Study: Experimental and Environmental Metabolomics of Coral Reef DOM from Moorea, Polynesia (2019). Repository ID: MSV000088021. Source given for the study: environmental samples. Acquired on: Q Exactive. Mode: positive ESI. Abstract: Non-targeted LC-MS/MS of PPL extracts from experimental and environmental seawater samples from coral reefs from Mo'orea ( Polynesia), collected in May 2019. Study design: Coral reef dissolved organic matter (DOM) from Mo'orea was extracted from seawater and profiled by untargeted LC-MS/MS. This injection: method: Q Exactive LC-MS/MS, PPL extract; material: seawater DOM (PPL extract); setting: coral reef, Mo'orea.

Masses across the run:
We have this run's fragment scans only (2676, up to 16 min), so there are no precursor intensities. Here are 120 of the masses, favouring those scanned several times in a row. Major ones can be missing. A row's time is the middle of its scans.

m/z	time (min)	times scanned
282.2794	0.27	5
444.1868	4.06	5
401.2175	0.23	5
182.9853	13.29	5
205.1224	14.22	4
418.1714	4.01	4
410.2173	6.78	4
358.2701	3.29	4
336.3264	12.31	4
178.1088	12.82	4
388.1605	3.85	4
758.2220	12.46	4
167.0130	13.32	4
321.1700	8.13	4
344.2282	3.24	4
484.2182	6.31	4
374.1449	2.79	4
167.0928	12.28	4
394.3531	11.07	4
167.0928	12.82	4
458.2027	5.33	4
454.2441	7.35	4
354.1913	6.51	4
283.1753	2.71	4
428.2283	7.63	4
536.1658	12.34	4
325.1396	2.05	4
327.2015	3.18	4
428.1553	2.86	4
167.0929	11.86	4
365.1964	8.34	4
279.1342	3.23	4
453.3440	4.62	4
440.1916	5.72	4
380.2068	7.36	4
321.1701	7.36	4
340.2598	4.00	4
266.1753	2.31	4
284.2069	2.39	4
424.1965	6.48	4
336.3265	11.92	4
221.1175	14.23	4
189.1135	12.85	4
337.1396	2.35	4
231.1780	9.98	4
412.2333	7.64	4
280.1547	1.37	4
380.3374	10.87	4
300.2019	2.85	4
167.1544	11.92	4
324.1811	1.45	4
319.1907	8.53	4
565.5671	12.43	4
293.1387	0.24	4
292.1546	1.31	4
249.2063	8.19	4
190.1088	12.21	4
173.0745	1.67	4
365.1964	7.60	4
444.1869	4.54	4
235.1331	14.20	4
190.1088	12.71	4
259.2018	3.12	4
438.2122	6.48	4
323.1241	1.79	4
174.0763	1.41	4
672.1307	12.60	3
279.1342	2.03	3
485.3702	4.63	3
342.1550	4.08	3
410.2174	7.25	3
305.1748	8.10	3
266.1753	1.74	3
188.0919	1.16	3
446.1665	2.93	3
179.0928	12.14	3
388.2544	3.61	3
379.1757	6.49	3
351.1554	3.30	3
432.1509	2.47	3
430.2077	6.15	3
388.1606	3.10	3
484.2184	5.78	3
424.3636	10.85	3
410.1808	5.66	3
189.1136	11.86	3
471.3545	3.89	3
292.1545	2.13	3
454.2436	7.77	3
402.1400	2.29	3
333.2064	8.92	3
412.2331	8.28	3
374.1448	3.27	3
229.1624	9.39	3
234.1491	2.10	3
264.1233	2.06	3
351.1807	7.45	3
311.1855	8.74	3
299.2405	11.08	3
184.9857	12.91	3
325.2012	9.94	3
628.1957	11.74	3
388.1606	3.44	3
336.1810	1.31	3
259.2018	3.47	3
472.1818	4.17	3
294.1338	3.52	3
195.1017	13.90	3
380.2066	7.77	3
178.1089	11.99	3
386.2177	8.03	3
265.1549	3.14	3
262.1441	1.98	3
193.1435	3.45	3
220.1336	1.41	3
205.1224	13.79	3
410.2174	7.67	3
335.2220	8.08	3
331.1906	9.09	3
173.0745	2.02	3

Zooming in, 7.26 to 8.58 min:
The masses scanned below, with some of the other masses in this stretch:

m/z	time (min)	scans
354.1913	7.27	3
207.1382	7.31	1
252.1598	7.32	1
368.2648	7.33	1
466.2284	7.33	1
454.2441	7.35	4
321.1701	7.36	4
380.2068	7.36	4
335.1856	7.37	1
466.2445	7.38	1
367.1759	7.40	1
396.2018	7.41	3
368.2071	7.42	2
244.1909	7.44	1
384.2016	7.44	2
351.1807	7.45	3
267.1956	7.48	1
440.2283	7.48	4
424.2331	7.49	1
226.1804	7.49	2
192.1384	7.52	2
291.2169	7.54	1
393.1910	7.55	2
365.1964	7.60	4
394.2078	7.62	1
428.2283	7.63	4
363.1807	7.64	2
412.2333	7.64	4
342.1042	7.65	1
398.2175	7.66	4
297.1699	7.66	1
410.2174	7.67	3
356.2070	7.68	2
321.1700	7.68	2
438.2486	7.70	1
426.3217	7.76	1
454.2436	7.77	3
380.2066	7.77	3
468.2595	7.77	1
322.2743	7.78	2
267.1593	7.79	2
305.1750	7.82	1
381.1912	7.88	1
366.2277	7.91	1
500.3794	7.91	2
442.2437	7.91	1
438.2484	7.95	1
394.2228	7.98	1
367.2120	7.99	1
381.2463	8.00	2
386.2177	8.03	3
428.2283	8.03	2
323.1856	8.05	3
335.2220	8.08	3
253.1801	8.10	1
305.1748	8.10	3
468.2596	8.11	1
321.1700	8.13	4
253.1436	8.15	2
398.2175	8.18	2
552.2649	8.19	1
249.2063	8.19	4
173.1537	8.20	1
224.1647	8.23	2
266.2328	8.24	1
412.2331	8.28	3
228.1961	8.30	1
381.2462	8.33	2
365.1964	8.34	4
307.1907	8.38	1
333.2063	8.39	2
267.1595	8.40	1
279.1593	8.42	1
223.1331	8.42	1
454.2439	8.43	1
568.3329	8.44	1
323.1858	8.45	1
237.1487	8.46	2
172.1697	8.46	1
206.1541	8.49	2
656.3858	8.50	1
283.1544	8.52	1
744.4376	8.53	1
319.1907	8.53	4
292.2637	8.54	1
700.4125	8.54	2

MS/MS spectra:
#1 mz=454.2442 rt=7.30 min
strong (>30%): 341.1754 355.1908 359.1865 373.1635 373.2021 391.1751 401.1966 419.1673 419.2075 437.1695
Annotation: C23H36NO8+; most likely C23H32O8 as [M+NH4]+. No structure assigned. Estimated probability 0.97.

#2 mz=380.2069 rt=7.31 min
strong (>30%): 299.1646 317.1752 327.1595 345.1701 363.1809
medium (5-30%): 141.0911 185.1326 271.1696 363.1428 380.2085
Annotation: C20H30NO6+; most likely C20H26O6 as [M+NH4]+. No structure assigned. Estimated probability 0.97.

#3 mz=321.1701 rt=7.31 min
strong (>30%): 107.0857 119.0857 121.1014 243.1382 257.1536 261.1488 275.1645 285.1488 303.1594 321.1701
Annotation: Assigned product ions: 303.1594 C18H23O4+, 107.0857 C8H11+. The ion is C18H25O5+. Estimated probability 1.00.

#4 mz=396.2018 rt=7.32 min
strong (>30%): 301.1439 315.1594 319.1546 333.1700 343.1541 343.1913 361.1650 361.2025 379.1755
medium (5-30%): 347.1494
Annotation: C20H30NO7+; most likely C20H26O7 as [M+NH4]+. No structure assigned. Estimated probability 0.94.

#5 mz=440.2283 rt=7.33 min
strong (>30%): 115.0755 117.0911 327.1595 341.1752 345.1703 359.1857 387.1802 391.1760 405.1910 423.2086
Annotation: C22H34NO8+; most likely C22H30O8 as [M+NH4]+. No structure assigned. Estimated probability 0.99.

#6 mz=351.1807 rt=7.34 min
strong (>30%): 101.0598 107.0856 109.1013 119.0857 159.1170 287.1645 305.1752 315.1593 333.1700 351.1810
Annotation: The ion is C19H27O6+. Estimated probability 1.00.

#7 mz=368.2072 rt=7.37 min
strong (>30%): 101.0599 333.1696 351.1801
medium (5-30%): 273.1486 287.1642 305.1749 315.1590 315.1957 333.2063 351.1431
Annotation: C19H30NO6+; most likely C19H26O6 as [M+NH4]+. No structure assigned. Estimated probability 0.99.

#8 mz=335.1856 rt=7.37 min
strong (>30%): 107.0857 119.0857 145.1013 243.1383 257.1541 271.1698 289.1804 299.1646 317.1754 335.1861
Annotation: Assigned ions: 317.1754 C19H25O4+, 271.1698 C18H23O2+. The ion is C19H27O5+. Estimated probability 1.00.

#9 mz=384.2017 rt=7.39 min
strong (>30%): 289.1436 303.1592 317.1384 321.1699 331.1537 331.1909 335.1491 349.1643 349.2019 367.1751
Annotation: The ion is C19H30NO7+. Estimated probability 1.00.

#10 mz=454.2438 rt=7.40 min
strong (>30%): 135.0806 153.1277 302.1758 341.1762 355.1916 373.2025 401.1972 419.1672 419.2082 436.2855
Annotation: The ion is C23H36NO8+. Estimated probability 1.00.

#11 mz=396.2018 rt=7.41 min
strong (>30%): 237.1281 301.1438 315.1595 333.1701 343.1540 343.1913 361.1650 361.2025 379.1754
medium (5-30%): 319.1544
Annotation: C20H30NO7+; most likely C20H26O7 as [M+NH4]+. No structure assigned. Estimated probability 0.99.

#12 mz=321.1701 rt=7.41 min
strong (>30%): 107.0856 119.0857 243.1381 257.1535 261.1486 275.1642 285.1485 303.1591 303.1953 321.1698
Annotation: The ion is C18H25O5+. Estimated probability 1.00.

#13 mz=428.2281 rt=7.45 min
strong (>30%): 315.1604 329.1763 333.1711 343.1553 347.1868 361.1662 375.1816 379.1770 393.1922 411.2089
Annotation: C21H34NO8+; most likely C21H30O8 as [M+NH4]+. No structure assigned. Estimated probability 0.98.

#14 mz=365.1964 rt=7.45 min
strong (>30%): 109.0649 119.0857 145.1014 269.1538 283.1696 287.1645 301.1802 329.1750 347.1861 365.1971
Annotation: Fragment formulas: 347.1861 C20H27O5+, 329.1750 C20H25O4+, 301.1802 C19H25O3+, 119.0857 C9H11+. The ion is C20H29O6+. Estimated probability 1.00.

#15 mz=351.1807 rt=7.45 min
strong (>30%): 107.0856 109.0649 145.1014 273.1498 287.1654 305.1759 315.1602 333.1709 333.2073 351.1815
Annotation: The ion is C19H27O6+. Estimated probability 1.00.

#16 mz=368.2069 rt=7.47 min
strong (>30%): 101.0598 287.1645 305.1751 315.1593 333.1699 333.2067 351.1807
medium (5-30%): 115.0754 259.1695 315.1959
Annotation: C19H30NO6+; most likely C19H26O6 as [M+NH4]+. No structure assigned. Estimated probability 0.99.

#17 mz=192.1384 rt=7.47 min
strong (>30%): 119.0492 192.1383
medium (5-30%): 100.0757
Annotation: Assigned ions: 119.0492 C8H7O+, 100.0757 C5H10NO+. [M+H]+ of C12H17NO: DEET, CCN(CC)C(=O)c1cccc(C)c1, or an isomer much like it. Estimated probability 0.94. Class: Benzene and substituted derivatives.
Possible structures for C12H17NO [M+H]+ (probability): DEET, CCN(CC)C(=O)c1cccc(C)c1: 0.47; other: 0.53

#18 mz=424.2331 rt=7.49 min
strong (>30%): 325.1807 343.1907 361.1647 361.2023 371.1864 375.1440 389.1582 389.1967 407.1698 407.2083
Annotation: C22H34NO7+; most likely C22H30O7 as [M+NH4]+. No structure assigned. Estimated probability 0.97.

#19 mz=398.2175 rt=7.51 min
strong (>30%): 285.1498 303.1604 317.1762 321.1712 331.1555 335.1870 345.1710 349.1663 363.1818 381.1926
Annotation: C20H32NO7+; most likely C20H28O7 as [M+NH4]+. No structure assigned. Estimated probability 0.95.

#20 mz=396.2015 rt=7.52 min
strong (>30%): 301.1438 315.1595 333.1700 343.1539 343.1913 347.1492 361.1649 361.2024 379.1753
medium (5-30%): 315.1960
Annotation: Fragment formulas: 379.1753 C20H27O7+, 361.1649 C20H25O6+. The ion is C20H30NO7+. Estimated probability 1.00.

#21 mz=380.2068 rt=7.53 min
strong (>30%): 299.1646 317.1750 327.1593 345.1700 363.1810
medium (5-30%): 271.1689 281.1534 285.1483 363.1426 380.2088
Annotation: Peaks explained: 363.1810 C20H27O6+, 345.1700 C20H25O5+, 317.1750 C19H25O4+, 299.1646 C19H23O3+. C20H30NO6+; most likely C20H26O6 as [M+NH4]+. No structure assigned. Estimated probability 0.99.

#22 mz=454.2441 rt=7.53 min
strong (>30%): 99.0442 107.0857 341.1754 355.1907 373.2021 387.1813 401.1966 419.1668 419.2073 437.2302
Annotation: Fragments: 419.2073 C23H31O7+, 401.1966 C23H29O6+, 373.2021 C22H29O5+. C23H36NO8+; most likely C23H32O8 as [M+NH4]+. No structure assigned. Estimated probability 0.96.

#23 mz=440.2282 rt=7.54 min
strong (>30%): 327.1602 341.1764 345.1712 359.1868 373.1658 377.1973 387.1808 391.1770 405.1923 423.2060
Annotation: Assigned ions: 405.1923 C22H29O7+, 387.1808 C22H27O6+, 359.1868 C21H27O5+. C22H34NO8+; most likely C22H30O8 as [M+NH4]+. No structure assigned. Estimated probability 0.98.

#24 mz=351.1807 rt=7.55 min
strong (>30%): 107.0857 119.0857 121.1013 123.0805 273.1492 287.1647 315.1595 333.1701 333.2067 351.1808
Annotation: The ion is C19H27O6+. Estimated probability 1.00.

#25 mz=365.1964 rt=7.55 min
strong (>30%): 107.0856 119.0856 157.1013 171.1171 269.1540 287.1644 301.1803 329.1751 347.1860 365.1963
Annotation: The ion is C20H29O6+. Estimated probability 1.00.

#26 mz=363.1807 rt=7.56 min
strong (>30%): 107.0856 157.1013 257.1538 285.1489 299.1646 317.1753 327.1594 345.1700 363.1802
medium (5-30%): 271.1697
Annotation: Fragment formulas: 345.1700 C20H25O5+, 317.1753 C19H25O4+, 299.1646 C19H23O3+. The ion is C20H27O6+. Estimated probability 1.00.

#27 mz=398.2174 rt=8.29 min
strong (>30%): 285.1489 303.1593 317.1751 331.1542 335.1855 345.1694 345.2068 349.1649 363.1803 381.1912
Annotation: Fragments: 381.1912 C20H29O7+, 363.1803 C20H27O6+. C20H32NO7+; most likely C20H28O7 as [M+NH4]+. No structure assigned. Estimated probability 0.96.

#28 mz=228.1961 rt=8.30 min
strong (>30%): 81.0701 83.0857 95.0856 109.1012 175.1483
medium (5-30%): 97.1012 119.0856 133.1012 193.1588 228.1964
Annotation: The ion is C13H26NO2+. Estimated probability 1.00. Class: Fatty Acyls.

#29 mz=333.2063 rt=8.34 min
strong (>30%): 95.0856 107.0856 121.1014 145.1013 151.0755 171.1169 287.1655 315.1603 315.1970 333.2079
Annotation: The ion is C20H29O4+. Estimated probability 1.00.

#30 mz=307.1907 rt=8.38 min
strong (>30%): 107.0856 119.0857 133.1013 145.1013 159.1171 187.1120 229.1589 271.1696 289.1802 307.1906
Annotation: The ion is C18H27O4+. Estimated probability 1.00.

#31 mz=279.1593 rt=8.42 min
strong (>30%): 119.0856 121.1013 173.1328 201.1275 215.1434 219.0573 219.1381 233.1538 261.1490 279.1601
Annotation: Assigned product ions: 261.1490 C16H21O3+, 233.1538 C15H21O2+, 119.0856 C9H11+. C16H23O4+; most likely C16H22O4 as [M+H]+. No structure assigned. Estimated probability 0.96.

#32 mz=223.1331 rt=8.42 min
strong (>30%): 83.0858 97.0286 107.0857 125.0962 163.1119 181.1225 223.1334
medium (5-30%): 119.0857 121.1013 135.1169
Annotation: Peaks explained: 181.1225 C11H17O2+, 163.1119 C11H15O+, 125.0962 C8H13O+, 107.0857 C8H11+, 97.0286 C5H5O2+, 83.0858 C6H11+. The ion is C13H19O3+. Estimated probability 1.00.

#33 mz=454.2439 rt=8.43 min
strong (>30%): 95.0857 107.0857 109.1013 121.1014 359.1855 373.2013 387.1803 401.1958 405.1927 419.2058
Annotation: C23H36NO8+; most likely C23H32O8 as [M+NH4]+. No structure assigned. Estimated probability 0.96.

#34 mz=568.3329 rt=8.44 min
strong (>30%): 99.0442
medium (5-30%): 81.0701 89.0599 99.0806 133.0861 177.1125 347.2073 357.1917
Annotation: Peaks explained: 133.0861 C6H13O3+, 99.0806 C6H11O+, 99.0442 C5H7O2+, 89.0599 C4H9O2+. C26H50NO12+; most likely C26H46O12 as [M+NH4]+. No structure assigned. Estimated probability 0.96.

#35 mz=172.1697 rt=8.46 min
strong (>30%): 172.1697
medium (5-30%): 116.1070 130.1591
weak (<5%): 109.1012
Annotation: C10H22NO+; most likely C10H21NO as [M+H]+. No structure assigned. Estimated probability 0.98. Class: Carboxylic acids and derivatives.
Possible structures for C10H21NO [M+H]+ (probability): N,N-Dibutylacetamide, CCCCN(CCCC)C(C)=O: 0.17; other: 0.83

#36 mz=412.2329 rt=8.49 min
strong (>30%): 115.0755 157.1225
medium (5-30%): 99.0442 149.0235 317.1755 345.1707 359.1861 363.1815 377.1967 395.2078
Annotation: Assigned ions: 157.1225 C9H17O2+, 115.0755 C6H11O2+. C21H34NO7+; most likely C21H30O7 as [M+NH4]+. No structure assigned. Estimated probability 0.94.

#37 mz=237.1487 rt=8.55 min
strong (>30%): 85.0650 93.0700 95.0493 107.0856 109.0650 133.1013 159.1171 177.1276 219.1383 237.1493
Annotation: The ion is C14H21O3+. Estimated probability 1.00.

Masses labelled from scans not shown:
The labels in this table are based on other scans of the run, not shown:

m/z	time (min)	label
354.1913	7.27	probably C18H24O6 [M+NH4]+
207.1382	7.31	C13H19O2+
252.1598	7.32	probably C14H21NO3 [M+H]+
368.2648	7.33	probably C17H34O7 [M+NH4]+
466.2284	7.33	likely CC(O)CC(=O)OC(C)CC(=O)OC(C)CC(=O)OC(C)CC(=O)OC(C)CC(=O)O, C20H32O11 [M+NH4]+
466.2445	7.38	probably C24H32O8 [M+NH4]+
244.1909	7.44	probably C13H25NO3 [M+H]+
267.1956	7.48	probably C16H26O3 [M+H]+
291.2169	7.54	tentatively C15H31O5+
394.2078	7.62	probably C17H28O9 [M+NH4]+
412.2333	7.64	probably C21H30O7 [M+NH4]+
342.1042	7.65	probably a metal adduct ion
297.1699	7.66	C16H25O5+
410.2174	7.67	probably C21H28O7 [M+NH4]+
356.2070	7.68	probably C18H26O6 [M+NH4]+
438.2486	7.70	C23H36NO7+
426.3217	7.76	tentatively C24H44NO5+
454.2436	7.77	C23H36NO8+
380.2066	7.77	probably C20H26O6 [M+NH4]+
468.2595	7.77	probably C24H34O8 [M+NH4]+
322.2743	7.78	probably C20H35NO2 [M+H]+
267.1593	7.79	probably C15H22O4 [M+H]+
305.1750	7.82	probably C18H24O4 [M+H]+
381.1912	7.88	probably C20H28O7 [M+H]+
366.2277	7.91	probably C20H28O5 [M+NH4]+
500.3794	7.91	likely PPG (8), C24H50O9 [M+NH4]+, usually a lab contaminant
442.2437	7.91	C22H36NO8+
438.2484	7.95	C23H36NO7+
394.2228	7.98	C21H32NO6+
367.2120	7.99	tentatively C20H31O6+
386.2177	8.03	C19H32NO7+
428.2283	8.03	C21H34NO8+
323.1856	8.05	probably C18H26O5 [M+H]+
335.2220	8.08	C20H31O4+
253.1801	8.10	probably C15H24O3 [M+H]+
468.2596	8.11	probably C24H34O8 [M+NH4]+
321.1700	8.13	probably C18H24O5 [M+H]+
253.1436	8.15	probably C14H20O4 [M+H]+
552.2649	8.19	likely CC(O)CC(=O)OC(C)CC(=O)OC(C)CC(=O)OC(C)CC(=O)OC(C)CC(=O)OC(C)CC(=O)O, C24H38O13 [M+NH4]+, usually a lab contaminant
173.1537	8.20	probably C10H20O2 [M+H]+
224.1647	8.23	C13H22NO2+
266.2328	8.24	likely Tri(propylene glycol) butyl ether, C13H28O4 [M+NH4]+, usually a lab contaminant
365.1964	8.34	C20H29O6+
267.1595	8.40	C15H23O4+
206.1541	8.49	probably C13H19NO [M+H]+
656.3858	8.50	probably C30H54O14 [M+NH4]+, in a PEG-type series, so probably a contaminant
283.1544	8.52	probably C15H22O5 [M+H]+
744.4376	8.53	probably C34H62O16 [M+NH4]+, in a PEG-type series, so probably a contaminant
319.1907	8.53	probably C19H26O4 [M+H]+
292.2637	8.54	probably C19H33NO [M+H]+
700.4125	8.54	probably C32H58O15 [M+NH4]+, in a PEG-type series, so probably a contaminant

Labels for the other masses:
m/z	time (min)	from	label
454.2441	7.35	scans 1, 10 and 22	probably C23H32O8 [M+NH4]+
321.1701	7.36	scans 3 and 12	C18H25O5+
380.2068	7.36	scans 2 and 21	probably C20H26O6 [M+NH4]+
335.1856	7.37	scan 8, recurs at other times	C19H27O5+ (perhaps background, or a peak's tail)
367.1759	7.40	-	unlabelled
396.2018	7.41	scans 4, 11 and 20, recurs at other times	probably C20H26O7 [M+NH4]+ (perhaps background, or a peak's tail)
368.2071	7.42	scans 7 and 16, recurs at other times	probably C19H26O6 [M+NH4]+ (perhaps background, or a peak's tail)
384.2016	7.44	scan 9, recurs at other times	C19H30NO7+ (perhaps background, or a peak's tail)
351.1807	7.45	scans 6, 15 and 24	C19H27O6+
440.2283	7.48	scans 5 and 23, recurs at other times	probably C22H30O8 [M+NH4]+ (perhaps background, or a peak's tail)
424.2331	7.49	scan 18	probably C22H30O7 [M+NH4]+
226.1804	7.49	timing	probably [M+H-H2O]+ of the molecule that gives 244.1909 (C13H25NO3)
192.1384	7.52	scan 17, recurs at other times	DEET or an isomer, C12H17NO [M+H]+ (perhaps background, or a peak's tail)
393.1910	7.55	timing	probably [M+H-H2O]+ of the molecule that gives 428.2283 (C21H30O8)
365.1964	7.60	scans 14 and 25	C20H29O6+
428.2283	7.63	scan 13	probably C21H30O8 [M+NH4]+
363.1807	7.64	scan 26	C20H27O6+
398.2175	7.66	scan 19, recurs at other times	probably C20H28O7 [M+NH4]+ (perhaps background, or a peak's tail)
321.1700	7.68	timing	probably [M+H-H2O]+ of the molecule that gives 356.2070 (C18H26O6)
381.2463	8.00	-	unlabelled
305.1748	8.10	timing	probably [M+H-H2O]+ of the molecule that gives 323.1856 (C18H26O5)
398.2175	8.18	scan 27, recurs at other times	probably C20H28O7 [M+NH4]+ (perhaps background, or a peak's tail)
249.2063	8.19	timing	probably [M+H]+ of the molecule that gives 266.2328 (likely Tri(propylene glycol) butyl ether), usually a lab contaminant
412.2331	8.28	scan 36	probably C21H30O7 [M+NH4]+
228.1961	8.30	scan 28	C13H26NO2+
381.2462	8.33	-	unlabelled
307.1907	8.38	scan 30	C18H27O4+
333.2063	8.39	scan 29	C20H29O4+
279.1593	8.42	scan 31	probably C16H22O4 [M+H]+
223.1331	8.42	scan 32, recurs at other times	C13H19O3+ (perhaps background, or a peak's tail)
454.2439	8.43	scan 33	probably C23H32O8 [M+NH4]+
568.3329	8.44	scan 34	probably C26H46O12 [M+NH4]+, in a PEG-type series, so probably a contaminant
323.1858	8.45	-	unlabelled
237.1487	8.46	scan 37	C14H21O3+
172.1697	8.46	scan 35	probably C10H21NO [M+H]+

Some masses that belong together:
- At 7.44 min, 2 masses probably come from one molecule, C13H25NO3: 244.1909 [M+H]+ and 226.1804 [M+H-H2O]+.
- At 7.63 min, 2 masses probably come from one molecule, C21H30O8: 428.2283 [M+NH4]+ and 393.1910 [M+H-H2O]+.
- At 7.68 min, 2 masses probably come from one molecule, C18H26O6: 356.2070 [M+NH4]+ and 321.1700 [M+H-H2O]+.
- At 8.05 min, 2 masses probably come from one molecule, C18H26O5: 323.1856 [M+H]+ and 305.1748 [M+H-H2O]+.
- At 8.24 min, 2 masses probably come from one molecule, likely Tri(propylene glycol) butyl ether (C13H28O4), usually a lab contaminant: 266.2328 [M+NH4]+ and 249.2063 [M+H]+.